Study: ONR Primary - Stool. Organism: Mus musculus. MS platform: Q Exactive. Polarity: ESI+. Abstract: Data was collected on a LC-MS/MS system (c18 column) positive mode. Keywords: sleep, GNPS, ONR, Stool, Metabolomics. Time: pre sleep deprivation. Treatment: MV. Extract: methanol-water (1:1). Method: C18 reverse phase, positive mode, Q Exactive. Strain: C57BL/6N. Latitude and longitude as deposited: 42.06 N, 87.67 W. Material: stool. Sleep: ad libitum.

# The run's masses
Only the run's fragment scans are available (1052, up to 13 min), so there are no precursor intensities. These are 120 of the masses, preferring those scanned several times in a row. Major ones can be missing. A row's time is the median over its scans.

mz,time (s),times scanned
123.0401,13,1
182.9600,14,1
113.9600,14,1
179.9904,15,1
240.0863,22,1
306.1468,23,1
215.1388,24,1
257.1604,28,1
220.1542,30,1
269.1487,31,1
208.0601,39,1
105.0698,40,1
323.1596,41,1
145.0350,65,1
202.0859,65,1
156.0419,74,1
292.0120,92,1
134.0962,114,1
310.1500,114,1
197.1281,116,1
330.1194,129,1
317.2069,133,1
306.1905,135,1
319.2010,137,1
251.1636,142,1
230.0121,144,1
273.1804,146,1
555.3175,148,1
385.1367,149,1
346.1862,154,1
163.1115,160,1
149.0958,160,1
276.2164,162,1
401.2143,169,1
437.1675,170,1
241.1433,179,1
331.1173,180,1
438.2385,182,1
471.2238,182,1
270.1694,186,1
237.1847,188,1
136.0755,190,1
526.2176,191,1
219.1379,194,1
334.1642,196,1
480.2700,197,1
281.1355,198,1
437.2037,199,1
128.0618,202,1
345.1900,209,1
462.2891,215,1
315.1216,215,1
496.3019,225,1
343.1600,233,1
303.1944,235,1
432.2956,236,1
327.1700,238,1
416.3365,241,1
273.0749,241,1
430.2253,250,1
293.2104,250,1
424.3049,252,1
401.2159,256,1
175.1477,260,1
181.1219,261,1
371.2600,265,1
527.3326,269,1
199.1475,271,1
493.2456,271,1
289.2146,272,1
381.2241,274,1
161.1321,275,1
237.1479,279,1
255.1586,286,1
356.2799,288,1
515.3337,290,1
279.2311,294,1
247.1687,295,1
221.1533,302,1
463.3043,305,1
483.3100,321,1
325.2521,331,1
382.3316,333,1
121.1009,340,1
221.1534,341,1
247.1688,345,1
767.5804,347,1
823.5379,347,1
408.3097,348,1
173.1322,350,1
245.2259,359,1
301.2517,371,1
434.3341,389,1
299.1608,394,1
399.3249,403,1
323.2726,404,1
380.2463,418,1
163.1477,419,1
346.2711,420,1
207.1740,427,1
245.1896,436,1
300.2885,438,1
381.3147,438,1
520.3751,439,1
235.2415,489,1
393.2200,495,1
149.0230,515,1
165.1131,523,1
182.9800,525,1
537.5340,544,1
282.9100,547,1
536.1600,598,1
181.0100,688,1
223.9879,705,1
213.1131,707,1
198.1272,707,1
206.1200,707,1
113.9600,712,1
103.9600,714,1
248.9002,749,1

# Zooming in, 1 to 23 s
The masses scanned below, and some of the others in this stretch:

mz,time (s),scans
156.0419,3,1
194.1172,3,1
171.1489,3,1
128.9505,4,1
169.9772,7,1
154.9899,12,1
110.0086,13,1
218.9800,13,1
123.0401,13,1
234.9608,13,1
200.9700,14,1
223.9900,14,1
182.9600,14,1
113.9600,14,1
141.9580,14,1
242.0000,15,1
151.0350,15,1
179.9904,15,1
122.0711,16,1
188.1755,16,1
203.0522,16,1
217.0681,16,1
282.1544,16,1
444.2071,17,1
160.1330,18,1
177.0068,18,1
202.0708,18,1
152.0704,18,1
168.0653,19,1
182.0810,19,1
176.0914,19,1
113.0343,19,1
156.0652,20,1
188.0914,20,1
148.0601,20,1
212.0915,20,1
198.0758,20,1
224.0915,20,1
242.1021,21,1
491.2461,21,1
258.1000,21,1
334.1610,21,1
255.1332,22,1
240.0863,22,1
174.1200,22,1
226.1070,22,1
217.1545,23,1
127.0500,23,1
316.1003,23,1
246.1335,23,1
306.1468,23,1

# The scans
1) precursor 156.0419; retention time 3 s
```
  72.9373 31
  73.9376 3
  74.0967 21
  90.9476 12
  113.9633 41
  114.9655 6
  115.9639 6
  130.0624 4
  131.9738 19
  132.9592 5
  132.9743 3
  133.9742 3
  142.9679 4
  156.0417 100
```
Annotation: Reads as inorganic or metal-containing ion. This scan alone may not settle the call. Confidence 0.78.

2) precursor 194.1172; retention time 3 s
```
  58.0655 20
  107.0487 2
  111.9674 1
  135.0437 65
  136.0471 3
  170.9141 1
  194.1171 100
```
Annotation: [M]+ of C11H16NO2; a weak lead is (4-carboxyphenyl)methyl-trimethylazanium, C[N+](C)(C)Cc1ccc(C(=O)O)cc1 or something close to it. Confidence 0.52.
Structure candidates for C11H16NO2 [M]+, most likely first:
35% (4-carboxyphenyl)methyl-trimethylazanium, C[N+](C)(C)Cc1ccc(C(=O)O)cc1
6% (3-carboxyphenyl)methyl-trimethylazanium, C[N+](C)(C)Cc1cccc(C(=O)O)c1
59% none of these
Annotated peaks:
194.1171 = precursor
135.0437 = C8H7O2+
58.0655 = C3H8N+

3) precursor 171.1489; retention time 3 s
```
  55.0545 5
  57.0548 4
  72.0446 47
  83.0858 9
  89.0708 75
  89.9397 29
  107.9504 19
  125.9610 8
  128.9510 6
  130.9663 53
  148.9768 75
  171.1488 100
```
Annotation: [M+H]+ of C9H18N2O; best candidate, uncertain: 3-Cyclohexyl-1,1-dimethylurea, CN(C)C(=O)NC1CCCCC1.

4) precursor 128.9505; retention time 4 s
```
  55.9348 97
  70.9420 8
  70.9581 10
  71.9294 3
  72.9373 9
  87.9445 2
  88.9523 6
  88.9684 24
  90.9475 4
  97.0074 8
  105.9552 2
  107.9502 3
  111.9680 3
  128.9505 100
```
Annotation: Reads as inorganic or metal-containing ion. Confidence 0.80.

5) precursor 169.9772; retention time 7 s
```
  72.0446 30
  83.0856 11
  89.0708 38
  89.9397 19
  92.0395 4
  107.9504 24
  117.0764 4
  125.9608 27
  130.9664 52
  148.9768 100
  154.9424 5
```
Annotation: Reads as inorganic or metal-containing ion. Confidence 0.80.

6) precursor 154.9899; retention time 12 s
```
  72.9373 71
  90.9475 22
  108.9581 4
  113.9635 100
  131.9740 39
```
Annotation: Reads as inorganic or metal-containing ion. Confidence 0.80.

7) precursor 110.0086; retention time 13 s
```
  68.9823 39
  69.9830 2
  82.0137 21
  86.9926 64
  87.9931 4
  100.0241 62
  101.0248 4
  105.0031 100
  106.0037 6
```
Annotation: Reads as magnesium adduct ion (MgC3H4NO2+). Confidence 0.96.

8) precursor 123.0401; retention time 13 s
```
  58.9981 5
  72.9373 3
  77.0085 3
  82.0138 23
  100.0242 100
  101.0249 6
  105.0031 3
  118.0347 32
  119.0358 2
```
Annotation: Reads as magnesium adduct ion (MgC4H7N2O+). Confidence 0.89.

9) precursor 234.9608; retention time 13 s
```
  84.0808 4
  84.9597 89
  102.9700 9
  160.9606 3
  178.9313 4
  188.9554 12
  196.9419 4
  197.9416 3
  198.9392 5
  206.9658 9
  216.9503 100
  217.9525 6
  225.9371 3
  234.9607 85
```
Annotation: Reads as inorganic or metal-containing ion. Confidence 0.80.

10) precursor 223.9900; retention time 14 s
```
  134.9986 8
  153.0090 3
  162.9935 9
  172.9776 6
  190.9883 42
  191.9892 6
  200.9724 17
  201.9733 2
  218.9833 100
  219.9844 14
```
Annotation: Reads as metal adduct ion. Confidence 0.58.

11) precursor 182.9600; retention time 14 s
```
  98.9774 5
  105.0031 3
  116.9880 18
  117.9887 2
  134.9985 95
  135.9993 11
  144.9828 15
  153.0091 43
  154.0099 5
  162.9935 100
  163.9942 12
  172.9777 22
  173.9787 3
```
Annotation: Reads as calcium adduct ion (CaC6H2NO2Na+). Confidence 0.59.

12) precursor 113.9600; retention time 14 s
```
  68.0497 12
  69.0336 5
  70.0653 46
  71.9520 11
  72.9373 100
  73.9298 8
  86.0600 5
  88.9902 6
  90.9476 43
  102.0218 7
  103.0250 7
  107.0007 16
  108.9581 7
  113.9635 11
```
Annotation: Reads as inorganic or metal-containing ion. Confidence 0.80.

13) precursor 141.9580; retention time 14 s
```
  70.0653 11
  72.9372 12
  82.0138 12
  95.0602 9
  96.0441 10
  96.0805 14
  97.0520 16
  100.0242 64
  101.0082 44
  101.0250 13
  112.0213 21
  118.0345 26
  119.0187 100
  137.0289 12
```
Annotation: Reads as inorganic or metal-containing ion. This scan alone may not settle the call. Confidence 0.78.

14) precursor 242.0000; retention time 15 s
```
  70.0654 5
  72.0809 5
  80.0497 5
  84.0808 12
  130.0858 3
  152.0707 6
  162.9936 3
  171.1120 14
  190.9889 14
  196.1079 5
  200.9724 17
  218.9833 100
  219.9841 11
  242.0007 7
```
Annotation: Reads as inorganic or metal-containing ion. This scan alone may not settle the call. Confidence 0.75.

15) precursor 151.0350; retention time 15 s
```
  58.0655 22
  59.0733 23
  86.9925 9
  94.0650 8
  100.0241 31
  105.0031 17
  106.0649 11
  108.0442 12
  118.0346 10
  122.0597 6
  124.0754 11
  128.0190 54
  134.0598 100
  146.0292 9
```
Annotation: Reads as magnesium adduct ion (MgC5H7N2O2+). Confidence 0.65.

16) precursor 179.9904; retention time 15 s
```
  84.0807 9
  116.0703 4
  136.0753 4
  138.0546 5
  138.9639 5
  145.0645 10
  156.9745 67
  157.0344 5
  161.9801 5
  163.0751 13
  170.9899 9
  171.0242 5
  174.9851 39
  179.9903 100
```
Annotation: Not annotated.

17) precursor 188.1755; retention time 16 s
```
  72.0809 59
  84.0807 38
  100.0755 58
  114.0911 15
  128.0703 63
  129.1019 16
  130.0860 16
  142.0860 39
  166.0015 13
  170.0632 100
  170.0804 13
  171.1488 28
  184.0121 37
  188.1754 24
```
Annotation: Likely N1-Acetylspermidine, CC(=O)NCCCNCCCCN (C9H21N3O, [M+H]+).

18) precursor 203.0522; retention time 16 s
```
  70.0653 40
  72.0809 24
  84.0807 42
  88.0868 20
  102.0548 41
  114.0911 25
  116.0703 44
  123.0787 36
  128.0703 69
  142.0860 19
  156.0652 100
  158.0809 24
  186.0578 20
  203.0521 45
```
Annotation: No annotation.

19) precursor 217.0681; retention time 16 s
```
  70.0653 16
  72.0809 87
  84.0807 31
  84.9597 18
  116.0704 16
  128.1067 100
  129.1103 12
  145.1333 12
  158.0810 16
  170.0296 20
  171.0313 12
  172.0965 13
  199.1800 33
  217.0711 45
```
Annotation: Small ions: 70.0653 C4H8N+. Possible markers: 70.0653 (proline immonium).

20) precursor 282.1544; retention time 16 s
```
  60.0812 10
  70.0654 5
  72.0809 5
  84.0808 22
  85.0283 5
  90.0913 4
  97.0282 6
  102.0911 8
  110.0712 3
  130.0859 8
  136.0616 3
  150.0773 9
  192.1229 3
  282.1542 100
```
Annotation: Ion formula probably C11H24NO7+. Confidence 0.53.
Annotated peaks:
282.1542 = precursor
192.1229 = C8H18NO4+
130.0859 = C6H12NO2+
102.0911 = C5H12NO+
97.0282 = C5H5O2+
90.0913 = C4H12NO+
85.0283 = C4H5O2+
84.0808 = C5H10N+
72.0809 = C4H10N+
70.0654 = C4H8N+
60.0812 = C3H10N+

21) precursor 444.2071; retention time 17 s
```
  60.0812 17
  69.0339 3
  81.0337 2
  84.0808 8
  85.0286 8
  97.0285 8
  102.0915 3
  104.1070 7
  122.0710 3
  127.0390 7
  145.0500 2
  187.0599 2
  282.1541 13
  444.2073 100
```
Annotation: The ion is C17H34NO12+. Confidence 0.95.
Annotated peaks:
444.2073 = precursor
282.1541 = C11H24NO7+
187.0599 = C8H11O5+
145.0500 = C6H9O4+
127.0390 = C6H7O3+
104.1070 = C5H14NO+
102.0915 = C5H12NO+
97.0285 = C5H5O2+
85.0286 = C4H5O2+
84.0808 = C5H10N+
81.0337 = C5H5O+
69.0339 = C4H5O+
60.0812 = C3H10N+

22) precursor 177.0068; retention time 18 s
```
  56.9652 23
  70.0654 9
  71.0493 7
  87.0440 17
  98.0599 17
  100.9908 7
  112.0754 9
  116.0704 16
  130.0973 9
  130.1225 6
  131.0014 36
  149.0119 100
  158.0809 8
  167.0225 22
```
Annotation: Reads as calcium adduct ion (CaC4H9O5+). Confidence 0.83.

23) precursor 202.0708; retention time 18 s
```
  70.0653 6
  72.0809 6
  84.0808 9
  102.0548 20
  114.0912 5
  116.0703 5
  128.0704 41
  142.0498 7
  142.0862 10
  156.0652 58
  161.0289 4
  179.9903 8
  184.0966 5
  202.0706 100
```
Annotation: The ion is C8H12NO5+. Confidence 0.99.
Annotated peaks:
202.0706 = precursor
156.0652 = C7H10NO3+
142.0498 = C6H8NO3+
128.0704 = C6H10NO2+
116.0703 = C5H10NO2+
114.0912 = C6H12NO+
102.0548 = C4H8NO2+
84.0808 = C5H10N+
72.0809 = C4H10N+
70.0653 = C4H8N+

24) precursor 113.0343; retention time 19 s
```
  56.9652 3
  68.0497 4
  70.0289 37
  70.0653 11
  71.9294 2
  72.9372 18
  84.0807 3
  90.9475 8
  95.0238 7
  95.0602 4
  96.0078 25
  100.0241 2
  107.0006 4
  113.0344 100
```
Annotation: Likely Uracil, O=c1cc[nH]c(=O)[nH]1 (C4H4N2O2, [M+H]+). Confidence 0.78.
Structure candidates for C4H4N2O2 [M+H]+, most likely first:
78% Uracil, O=c1cc[nH]c(=O)[nH]1
22% none of these
Annotated peaks:
113.0344 = precursor
96.0078 = C4H2NO2+
95.0238 = C4H3N2O+
70.0289 = C3H4NO+

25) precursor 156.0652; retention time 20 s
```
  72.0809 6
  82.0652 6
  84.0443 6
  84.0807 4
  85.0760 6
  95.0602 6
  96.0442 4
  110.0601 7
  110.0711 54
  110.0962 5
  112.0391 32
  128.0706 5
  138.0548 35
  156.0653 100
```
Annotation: The ion is C7H10NO3+. This scan alone may not settle the call. Confidence 0.94.
Annotated peaks:
156.0653 = precursor
138.0548 = C7H8NO2+
128.0706 = C6H10NO2+
112.0391 = C5H6NO2+
110.0601 = C6H8NO+
96.0442 = C5H6NO+
84.0807 = C5H10N+
84.0443 = C4H6NO+
82.0652 = C5H8N+
72.0809 = C4H10N+

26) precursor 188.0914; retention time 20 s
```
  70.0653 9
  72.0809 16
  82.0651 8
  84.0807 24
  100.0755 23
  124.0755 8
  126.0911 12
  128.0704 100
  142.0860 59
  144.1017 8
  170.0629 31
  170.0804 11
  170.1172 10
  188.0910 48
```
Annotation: Ion C8H14NO4+, likely [M+H]+ of C8H13NO4; structure open. Confidence 0.89.
Annotated peaks:
188.0910 = precursor
170.0804 = C8H12NO3+
144.1017 = C7H14NO2+
142.0860 = C7H12NO2+
128.0704 = C6H10NO2+
126.0911 = C7H12NO+
124.0755 = C7H10NO+
100.0755 = C5H10NO+
84.0807 = C5H10N+
82.0651 = C5H8N+
72.0809 = C4H10N+
70.0653 = C4H8N+

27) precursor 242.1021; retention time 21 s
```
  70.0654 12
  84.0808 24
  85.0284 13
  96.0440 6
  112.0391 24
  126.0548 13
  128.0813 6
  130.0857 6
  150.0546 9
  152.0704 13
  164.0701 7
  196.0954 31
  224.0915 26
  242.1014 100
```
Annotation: The ion is C11H16NO5+. Confidence 1.00.
Annotated peaks:
242.1014 = precursor
224.0915 = C11H14NO4+
164.0701 = C9H10NO2+
152.0704 = C8H10NO2+
150.0546 = C8H8NO2+
130.0857 = C6H12NO2+
126.0548 = C6H8NO2+
112.0391 = C5H6NO2+
96.0440 = C5H6NO+
85.0284 = C4H5O2+
84.0808 = C5H10N+
70.0654 = C4H8N+

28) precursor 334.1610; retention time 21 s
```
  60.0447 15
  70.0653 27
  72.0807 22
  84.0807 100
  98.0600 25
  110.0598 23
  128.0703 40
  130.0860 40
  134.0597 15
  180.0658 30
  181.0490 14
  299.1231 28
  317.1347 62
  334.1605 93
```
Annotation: Precursor loses NH3 to 317.1347, H2O + NH3 to 299.1231. Tentative formulas, best first: C13H24N3O7+, score 0.80. If C13H24N3O7+: fragment formulas: 317.1347 C13H21N2O7+, 299.1231 C13H19N2O6+, 181.0490 C9H9O4+, 180.0658 C9H10NO3+, 134.0597 C8H8NO+, 130.0860 C6H12NO2+, 128.0703 C6H10NO2+, 110.0598 C6H8NO+, 98.0600 C5H8NO+, 84.0807 C5H10N+, 72.0807 C4H10N+, 70.0653 C4H8N+, 60.0447 C2H6NO+.

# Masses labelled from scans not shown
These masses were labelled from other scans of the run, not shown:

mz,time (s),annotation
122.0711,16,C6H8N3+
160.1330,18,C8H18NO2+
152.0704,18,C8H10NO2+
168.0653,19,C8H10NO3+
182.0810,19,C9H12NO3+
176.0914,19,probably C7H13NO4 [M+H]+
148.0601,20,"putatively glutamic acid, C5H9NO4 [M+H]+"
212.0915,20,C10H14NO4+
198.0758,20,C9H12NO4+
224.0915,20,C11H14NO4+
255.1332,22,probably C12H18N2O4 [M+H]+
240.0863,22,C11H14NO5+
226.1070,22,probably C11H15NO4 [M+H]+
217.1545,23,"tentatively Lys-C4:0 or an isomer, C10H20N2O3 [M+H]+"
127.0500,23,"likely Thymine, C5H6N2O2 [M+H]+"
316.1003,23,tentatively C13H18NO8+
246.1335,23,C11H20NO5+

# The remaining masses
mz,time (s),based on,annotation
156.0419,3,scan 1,probably an inorganic or metal-containing ion
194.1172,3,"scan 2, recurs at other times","tentatively (4-carboxyphenyl)methyl-trimethylazanium or an isomer, C11H16NO2 [M]+, usually a lab contaminant (perhaps background, or a peak's tail)"
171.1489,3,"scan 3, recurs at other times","tentatively 3-Cyclohexyl-1,1-dimethylurea, C9H18N2O [M+H]+ (perhaps background, or a peak's tail)"
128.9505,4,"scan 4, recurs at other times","probably an inorganic or metal-containing ion (perhaps background, or a peak's tail)"
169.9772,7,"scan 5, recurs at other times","probably an inorganic or metal-containing ion (perhaps background, or a peak's tail)"
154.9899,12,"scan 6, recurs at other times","probably an inorganic or metal-containing ion (perhaps background, or a peak's tail)"
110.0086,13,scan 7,probably a magnesium adduct ion
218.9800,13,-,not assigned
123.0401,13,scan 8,probably a magnesium adduct ion
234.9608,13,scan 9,probably an inorganic or metal-containing ion
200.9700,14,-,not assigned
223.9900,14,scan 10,probably a metal adduct ion
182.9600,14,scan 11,probably a calcium adduct ion
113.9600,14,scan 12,probably an inorganic or metal-containing ion
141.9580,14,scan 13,probably an inorganic or metal-containing ion
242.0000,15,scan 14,probably an inorganic or metal-containing ion
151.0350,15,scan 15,probably a magnesium adduct ion
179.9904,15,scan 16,not assigned
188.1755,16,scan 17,"likely N1-Acetylspermidine, C9H21N3O [M+H]+"
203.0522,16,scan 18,not assigned
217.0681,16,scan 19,not assigned
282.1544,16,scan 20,tentatively C11H24NO7+
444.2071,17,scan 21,C17H34NO12+
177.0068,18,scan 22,probably a calcium adduct ion
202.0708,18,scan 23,C8H12NO5+
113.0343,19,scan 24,"likely Uracil, C4H4N2O2 [M+H]+"
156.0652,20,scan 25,probably C7H10NO3+
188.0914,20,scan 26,probably C8H13NO4 [M+H]+
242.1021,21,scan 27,C11H16NO5+
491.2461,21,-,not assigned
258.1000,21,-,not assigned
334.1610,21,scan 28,not assigned
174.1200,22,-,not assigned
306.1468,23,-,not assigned